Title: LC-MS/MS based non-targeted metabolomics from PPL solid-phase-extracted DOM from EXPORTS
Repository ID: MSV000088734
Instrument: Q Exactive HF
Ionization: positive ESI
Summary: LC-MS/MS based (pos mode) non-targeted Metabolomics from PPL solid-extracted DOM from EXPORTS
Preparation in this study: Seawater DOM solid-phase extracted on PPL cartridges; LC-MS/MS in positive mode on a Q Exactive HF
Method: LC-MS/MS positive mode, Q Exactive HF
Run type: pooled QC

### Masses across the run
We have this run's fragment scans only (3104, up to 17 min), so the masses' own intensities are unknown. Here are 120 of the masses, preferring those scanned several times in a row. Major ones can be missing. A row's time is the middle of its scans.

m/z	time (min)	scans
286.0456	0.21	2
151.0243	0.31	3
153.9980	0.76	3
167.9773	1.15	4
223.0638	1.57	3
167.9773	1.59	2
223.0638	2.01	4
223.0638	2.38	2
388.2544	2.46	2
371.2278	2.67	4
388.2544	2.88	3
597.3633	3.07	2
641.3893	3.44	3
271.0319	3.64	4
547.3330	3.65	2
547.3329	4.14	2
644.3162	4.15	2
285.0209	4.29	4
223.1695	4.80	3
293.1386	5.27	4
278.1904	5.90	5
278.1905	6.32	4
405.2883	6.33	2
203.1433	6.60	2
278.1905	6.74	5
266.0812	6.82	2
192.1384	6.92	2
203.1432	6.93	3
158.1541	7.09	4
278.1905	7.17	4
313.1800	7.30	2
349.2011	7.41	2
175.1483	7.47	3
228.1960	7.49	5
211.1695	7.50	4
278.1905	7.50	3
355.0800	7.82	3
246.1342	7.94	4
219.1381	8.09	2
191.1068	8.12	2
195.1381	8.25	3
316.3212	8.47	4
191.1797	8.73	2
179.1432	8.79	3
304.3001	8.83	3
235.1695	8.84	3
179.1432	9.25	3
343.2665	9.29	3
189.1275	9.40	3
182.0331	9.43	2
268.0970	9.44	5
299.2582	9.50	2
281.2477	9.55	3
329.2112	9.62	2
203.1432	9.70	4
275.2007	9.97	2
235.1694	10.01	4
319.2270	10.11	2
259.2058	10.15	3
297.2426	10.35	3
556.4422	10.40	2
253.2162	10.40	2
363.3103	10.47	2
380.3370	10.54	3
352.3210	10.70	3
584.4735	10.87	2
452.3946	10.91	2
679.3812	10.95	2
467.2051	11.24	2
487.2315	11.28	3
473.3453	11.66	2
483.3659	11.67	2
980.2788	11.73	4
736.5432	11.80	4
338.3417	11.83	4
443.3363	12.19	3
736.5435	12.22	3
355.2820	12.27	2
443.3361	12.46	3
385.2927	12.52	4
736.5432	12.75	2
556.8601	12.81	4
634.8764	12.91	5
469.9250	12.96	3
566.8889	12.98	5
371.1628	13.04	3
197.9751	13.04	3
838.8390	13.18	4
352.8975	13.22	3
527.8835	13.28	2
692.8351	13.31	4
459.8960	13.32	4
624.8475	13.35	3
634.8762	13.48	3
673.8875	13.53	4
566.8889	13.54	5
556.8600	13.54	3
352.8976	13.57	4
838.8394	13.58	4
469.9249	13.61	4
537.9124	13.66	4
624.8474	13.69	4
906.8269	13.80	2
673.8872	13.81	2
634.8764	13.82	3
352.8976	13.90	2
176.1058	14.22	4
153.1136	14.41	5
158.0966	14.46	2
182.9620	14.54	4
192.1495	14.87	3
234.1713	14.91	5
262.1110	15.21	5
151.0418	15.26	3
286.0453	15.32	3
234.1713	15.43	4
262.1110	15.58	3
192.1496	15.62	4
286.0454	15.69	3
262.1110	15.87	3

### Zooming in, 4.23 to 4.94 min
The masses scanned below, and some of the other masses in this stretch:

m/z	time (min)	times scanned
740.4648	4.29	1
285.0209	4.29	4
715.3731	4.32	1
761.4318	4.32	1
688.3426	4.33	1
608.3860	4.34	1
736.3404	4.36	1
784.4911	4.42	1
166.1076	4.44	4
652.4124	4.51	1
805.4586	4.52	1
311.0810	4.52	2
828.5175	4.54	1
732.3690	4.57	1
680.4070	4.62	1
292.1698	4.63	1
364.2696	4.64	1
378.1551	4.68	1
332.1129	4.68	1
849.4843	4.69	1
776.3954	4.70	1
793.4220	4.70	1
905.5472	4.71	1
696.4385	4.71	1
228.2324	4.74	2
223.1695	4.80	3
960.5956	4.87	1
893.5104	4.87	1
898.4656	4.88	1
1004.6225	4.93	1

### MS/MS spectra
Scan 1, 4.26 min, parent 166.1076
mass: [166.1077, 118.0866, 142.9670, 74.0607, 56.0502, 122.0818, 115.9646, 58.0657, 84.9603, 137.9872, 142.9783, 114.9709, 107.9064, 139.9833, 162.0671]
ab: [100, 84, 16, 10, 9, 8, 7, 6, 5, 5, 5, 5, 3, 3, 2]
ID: Fragments: 118.0866 C5H12NO2+, 74.0607 C3H8NO+. Composition C6H16NO4+; not identified further.
Structure candidates for C6H15NO4 [M+H]+, most likely first:
2-hydroxy-N,N-bis(2-hydroxyethyl)ethanamine oxide, [O-][N+](CCO)(CCO)CCO (45%)
something else (55%)

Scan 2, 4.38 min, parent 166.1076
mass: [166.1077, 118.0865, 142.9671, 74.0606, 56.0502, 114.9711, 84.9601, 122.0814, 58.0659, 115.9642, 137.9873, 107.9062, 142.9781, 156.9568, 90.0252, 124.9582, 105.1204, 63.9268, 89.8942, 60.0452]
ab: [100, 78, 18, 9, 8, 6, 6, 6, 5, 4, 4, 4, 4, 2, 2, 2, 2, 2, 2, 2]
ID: Fragment formulas: 118.0865 C5H12NO2+, 74.0606 C3H8NO+, 56.0502 C3H6N+. Composition C6H16NO4+; not identified further.
Structure candidates for C6H15NO4 [M+H]+, most likely first:
2-hydroxy-N,N-bis(2-hydroxyethyl)ethanamine oxide, [O-][N+](CCO)(CCO)CCO (45%)
something else (55%)

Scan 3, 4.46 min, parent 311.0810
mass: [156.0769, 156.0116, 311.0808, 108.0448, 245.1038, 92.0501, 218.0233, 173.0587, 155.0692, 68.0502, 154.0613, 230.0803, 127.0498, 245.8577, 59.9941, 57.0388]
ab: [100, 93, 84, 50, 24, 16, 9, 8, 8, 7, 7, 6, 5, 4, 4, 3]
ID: Assigned ions: 245.1038 C12H13N4O2+, 156.0769 C6H10N3O2+, 156.0116 C6H6NO2S+, 108.0448 C6H6NO+. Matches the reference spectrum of Sulfadimethoxine. Formula C12H14N4O4S, ion [M+H]+, structure COc1cc(NS(=O)(=O)c2ccc(N)cc2)nc(OC)n1. The spectrum does not separate it from Sulfadoxine (COc1ncnc(NS(=O)(=O)c2ccc(N)cc2)c1OC).

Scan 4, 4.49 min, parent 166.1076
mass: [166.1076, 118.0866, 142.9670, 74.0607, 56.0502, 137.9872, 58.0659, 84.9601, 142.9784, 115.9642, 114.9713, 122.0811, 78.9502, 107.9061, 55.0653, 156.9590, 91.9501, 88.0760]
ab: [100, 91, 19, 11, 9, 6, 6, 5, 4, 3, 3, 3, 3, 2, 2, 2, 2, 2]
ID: Fragment formulas: 118.0866 C5H12NO2+, 74.0607 C3H8NO+, 58.0659 C3H8N+, 56.0502 C3H6N+. Composition C6H16NO4+; not identified further.
Structure candidates for C6H15NO4 [M+H]+, most likely first:
2-hydroxy-N,N-bis(2-hydroxyethyl)ethanamine oxide, [O-][N+](CCO)(CCO)CCO (45%)
something else (55%)

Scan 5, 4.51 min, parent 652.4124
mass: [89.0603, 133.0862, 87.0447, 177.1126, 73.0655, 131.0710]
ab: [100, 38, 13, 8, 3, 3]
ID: Fragment formulas: 177.1126 C8H17O4+, 133.0862 C6H13O3+, 131.0710 C6H11O3+, 89.0603 C4H9O2+, 87.0447 C4H7O2+, 73.0655 C4H9O+. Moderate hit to HO-PEG14-OH, OCCOCCOCCOCCOCCOCCOCCOCCOCCOCCOCCOCCOCCOCCO; C28H58O15 as [M+NH4]+. The formula is firmer than the structure.

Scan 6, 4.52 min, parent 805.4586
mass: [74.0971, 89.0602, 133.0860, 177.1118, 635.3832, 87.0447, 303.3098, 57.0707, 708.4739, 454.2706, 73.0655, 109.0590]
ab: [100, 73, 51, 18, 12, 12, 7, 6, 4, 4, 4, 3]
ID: By mass alone: 133.0860 C6H13O3+, 89.0602 C4H9O2+, 87.0447 C4H7O2+, 74.0971 C4H12N+. Often a marker: 133.0860 (polyethylene glycol unit), 89.0602 (polyethylene glycol unit); isomers are possible. No confident formula. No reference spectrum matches.

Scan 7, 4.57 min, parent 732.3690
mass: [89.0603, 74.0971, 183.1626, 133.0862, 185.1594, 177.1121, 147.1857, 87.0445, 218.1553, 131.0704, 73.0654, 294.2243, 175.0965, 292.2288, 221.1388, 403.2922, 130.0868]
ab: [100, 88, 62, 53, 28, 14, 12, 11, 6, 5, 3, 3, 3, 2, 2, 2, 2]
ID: Ion formula probably C28H62NO18S+. This scan alone may not settle the call.

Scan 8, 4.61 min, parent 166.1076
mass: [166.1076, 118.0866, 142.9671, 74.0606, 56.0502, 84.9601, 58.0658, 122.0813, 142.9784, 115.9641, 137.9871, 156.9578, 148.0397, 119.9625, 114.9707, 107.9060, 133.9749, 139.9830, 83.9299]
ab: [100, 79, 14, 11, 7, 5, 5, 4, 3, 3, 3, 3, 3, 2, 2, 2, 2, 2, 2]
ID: Assigned ions: 118.0866 C5H12NO2+, 74.0606 C3H8NO+, 58.0658 C3H8N+, 56.0502 C3H6N+. Composition C6H16NO4+; not identified further.
Structure candidates for C6H15NO4 [M+H]+, most likely first:
2-hydroxy-N,N-bis(2-hydroxyethyl)ethanamine oxide, [O-][N+](CCO)(CCO)CCO (45%)
something else (55%)

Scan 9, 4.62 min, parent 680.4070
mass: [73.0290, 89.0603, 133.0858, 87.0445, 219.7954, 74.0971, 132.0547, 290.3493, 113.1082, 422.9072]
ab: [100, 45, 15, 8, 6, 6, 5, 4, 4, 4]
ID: Fragments: 133.0858 C6H13O3+, 89.0603 C4H9O2+, 73.0290 C3H5O2+. C29H62NO16+; most likely C29H58O16 as [M+NH4]+. No structure assigned. Likely class: Carboxylic acids and derivatives.
Structure candidates for C29H58O16 [M+NH4]+, most likely first:
O=COCCOCCOCCOCCOCCOCCOCCOCCOCCOCCOCCOCCOCCOCCO (in silico) (18%)
O=C(O)CCOCCOCCOCCOCCOCCOCCOCCOCCOCCOCCOCCOCCOCCO (7%)
COC(=O)COCCOCCOCCOCCOCCOCCOCCOCCOCCOCCOCCOCCOCCO (4%)
something else (71%)

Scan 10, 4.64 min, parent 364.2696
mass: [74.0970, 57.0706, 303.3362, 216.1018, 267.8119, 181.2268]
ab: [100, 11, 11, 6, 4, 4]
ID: Ion formula probably C18H38NO6+.

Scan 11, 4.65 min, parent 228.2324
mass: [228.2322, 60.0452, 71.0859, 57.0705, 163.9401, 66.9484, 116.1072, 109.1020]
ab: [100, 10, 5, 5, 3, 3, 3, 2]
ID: Assigned ions: 71.0859 C5H11+, 60.0452 C2H6NO+, 57.0705 C4H9+. C14H30NO+; most likely C14H29NO as [M+H]+. No structure assigned.
Structure candidates for C14H29NO [M+H]+, most likely first:
N-dodecylacetamide, CCCCCCCCCCCCNC(C)=O (28%)
something else (72%)

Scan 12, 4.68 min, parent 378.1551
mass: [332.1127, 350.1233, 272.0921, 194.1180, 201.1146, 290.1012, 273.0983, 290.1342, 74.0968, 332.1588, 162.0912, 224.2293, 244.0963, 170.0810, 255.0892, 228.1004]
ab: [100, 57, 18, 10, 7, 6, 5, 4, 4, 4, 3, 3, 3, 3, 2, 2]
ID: Fragments: 272.0921 C15H14NO4+, 194.1180 C11H16NO2+, 74.0968 C4H12N+. Ion formula probably C19H24NO7+.

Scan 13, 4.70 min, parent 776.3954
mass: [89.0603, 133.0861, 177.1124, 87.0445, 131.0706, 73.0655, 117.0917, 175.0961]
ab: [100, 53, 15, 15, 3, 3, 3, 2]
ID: Fragment formulas: 133.0861 C6H13O3+, 89.0603 C4H9O2+. [M+NH4]+ of C30H62O19S; best candidate, uncertain: O=S(=O)(O)OCCOCCOCCOCCOCCOCCOCCOCCOCCOCCOCCOCCOCCOCCOCCO.
Structure candidates for C30H62O19S [M+NH4]+, most likely first:
O=S(=O)(O)OCCOCCOCCOCCOCCOCCOCCOCCOCCOCCOCCOCCOCCOCCOCCO (52%)
something else (48%)

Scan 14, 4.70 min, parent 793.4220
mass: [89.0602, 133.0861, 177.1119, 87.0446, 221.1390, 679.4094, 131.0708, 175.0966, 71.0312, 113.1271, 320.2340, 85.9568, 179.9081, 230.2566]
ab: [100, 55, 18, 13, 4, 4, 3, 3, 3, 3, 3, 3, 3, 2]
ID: By mass alone: 133.0861 C6H13O3+, 89.0602 C4H9O2+, 87.0446 C4H7O2+. Often a marker: 133.0861 (polyethylene glycol unit), 89.0602 (polyethylene glycol unit); isomers are possible. No confident formula. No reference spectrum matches.

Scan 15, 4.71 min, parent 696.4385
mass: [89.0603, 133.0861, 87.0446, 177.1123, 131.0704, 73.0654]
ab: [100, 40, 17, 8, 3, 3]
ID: Fragment formulas: 177.1123 C8H17O4+, 133.0861 C6H13O3+, 89.0603 C4H9O2+, 87.0446 C4H7O2+. [M+NH4]+ of C30H62O16, probably HO-PEG15-OH, OCCOCCOCCOCCOCCOCCOCCOCCOCCOCCOCCOCCOCCOCCOCCO.
Structure candidates for C30H62O16 [M+NH4]+, most likely first:
HO-PEG15-OH, OCCOCCOCCOCCOCCOCCOCCOCCOCCOCCOCCOCCOCCOCCOCCO (89%)
something else (11%)

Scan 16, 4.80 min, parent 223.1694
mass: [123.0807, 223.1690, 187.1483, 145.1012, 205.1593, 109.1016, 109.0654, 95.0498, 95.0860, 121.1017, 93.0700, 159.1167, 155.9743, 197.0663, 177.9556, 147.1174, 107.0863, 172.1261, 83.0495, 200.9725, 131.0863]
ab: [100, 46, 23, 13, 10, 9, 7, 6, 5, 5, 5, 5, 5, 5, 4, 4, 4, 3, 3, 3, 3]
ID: Composition C14H23O2+; not identified further.

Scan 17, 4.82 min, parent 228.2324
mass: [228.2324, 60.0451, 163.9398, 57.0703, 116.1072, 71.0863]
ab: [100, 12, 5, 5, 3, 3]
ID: Fragments: 60.0451 C2H6NO+, 57.0703 C4H9+. C14H30NO+; most likely C14H29NO as [M+H]+. No structure assigned.
Structure candidates for C14H29NO [M+H]+, most likely first:
Tetradecanamide, CCCCCCCCCCCCCC(N)=O (34%)
something else (66%)

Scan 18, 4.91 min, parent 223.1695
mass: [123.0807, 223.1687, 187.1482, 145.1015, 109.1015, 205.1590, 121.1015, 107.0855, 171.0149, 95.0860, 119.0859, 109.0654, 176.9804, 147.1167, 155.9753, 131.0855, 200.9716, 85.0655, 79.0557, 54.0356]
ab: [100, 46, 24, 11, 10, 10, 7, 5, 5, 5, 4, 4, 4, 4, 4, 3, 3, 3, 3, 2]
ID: Fragments: 187.1482 C14H19+, 123.0807 C8H11O+. Composition C14H23O2+; not identified further.

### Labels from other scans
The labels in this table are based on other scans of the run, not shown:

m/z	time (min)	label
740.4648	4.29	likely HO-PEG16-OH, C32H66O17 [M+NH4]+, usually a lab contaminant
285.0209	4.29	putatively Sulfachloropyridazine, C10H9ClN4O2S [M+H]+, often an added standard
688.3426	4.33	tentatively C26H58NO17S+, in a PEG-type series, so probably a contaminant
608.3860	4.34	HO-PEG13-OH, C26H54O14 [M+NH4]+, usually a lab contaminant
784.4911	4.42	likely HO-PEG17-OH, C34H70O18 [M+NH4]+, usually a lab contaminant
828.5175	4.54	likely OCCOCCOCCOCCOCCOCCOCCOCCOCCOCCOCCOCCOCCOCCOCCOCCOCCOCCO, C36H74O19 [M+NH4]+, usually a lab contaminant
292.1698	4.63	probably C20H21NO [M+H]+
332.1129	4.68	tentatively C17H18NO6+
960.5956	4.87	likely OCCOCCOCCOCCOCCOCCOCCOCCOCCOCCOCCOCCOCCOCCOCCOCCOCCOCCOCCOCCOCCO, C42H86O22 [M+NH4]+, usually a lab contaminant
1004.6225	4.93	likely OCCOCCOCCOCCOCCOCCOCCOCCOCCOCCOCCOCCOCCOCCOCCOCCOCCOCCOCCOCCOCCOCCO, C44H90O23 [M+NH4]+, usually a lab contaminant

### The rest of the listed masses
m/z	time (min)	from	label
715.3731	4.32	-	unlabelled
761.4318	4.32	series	probably an ethoxylated polymer, one of a series 44.026 Da apart in neutral mass
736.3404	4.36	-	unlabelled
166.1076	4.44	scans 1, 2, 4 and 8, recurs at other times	C6H16NO4+ (perhaps background, or a peak's tail)
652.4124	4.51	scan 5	tentatively HO-PEG14-OH or an isomer, C28H58O15 [M+NH4]+, usually a lab contaminant
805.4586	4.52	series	probably an ethoxylated polymer, one of a series 44.026 Da apart in neutral mass
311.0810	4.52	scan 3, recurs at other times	putatively Sulfadimethoxine or an isomer, C12H14N4O4S [M+H]+, often an added standard (perhaps background, or a peak's tail)
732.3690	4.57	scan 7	tentatively C28H62NO18S+, in a PEG-type series, so probably a contaminant
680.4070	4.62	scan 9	probably C29H58O16 [M+NH4]+
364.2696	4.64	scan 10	tentatively C18H38NO6+
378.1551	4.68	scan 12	tentatively C19H24NO7+
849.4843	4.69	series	probably an ethoxylated polymer, one of a series 44.026 Da apart in neutral mass
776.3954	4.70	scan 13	tentatively O=S(=O)(O)OCCOCCOCCOCCOCCOCCOCCOCCOCCOCCOCCOCCOCCOCCOCCO, C30H62O19S [M+NH4]+, usually a lab contaminant
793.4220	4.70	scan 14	unlabelled
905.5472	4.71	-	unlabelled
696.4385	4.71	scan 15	likely HO-PEG15-OH, C30H62O16 [M+NH4]+, usually a lab contaminant
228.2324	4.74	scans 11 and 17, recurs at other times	probably C14H29NO [M+H]+ (perhaps background, or a peak's tail)
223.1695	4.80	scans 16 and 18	C14H23O2+
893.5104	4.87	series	probably an ethoxylated polymer, one of a series 44.026 Da apart in neutral mass
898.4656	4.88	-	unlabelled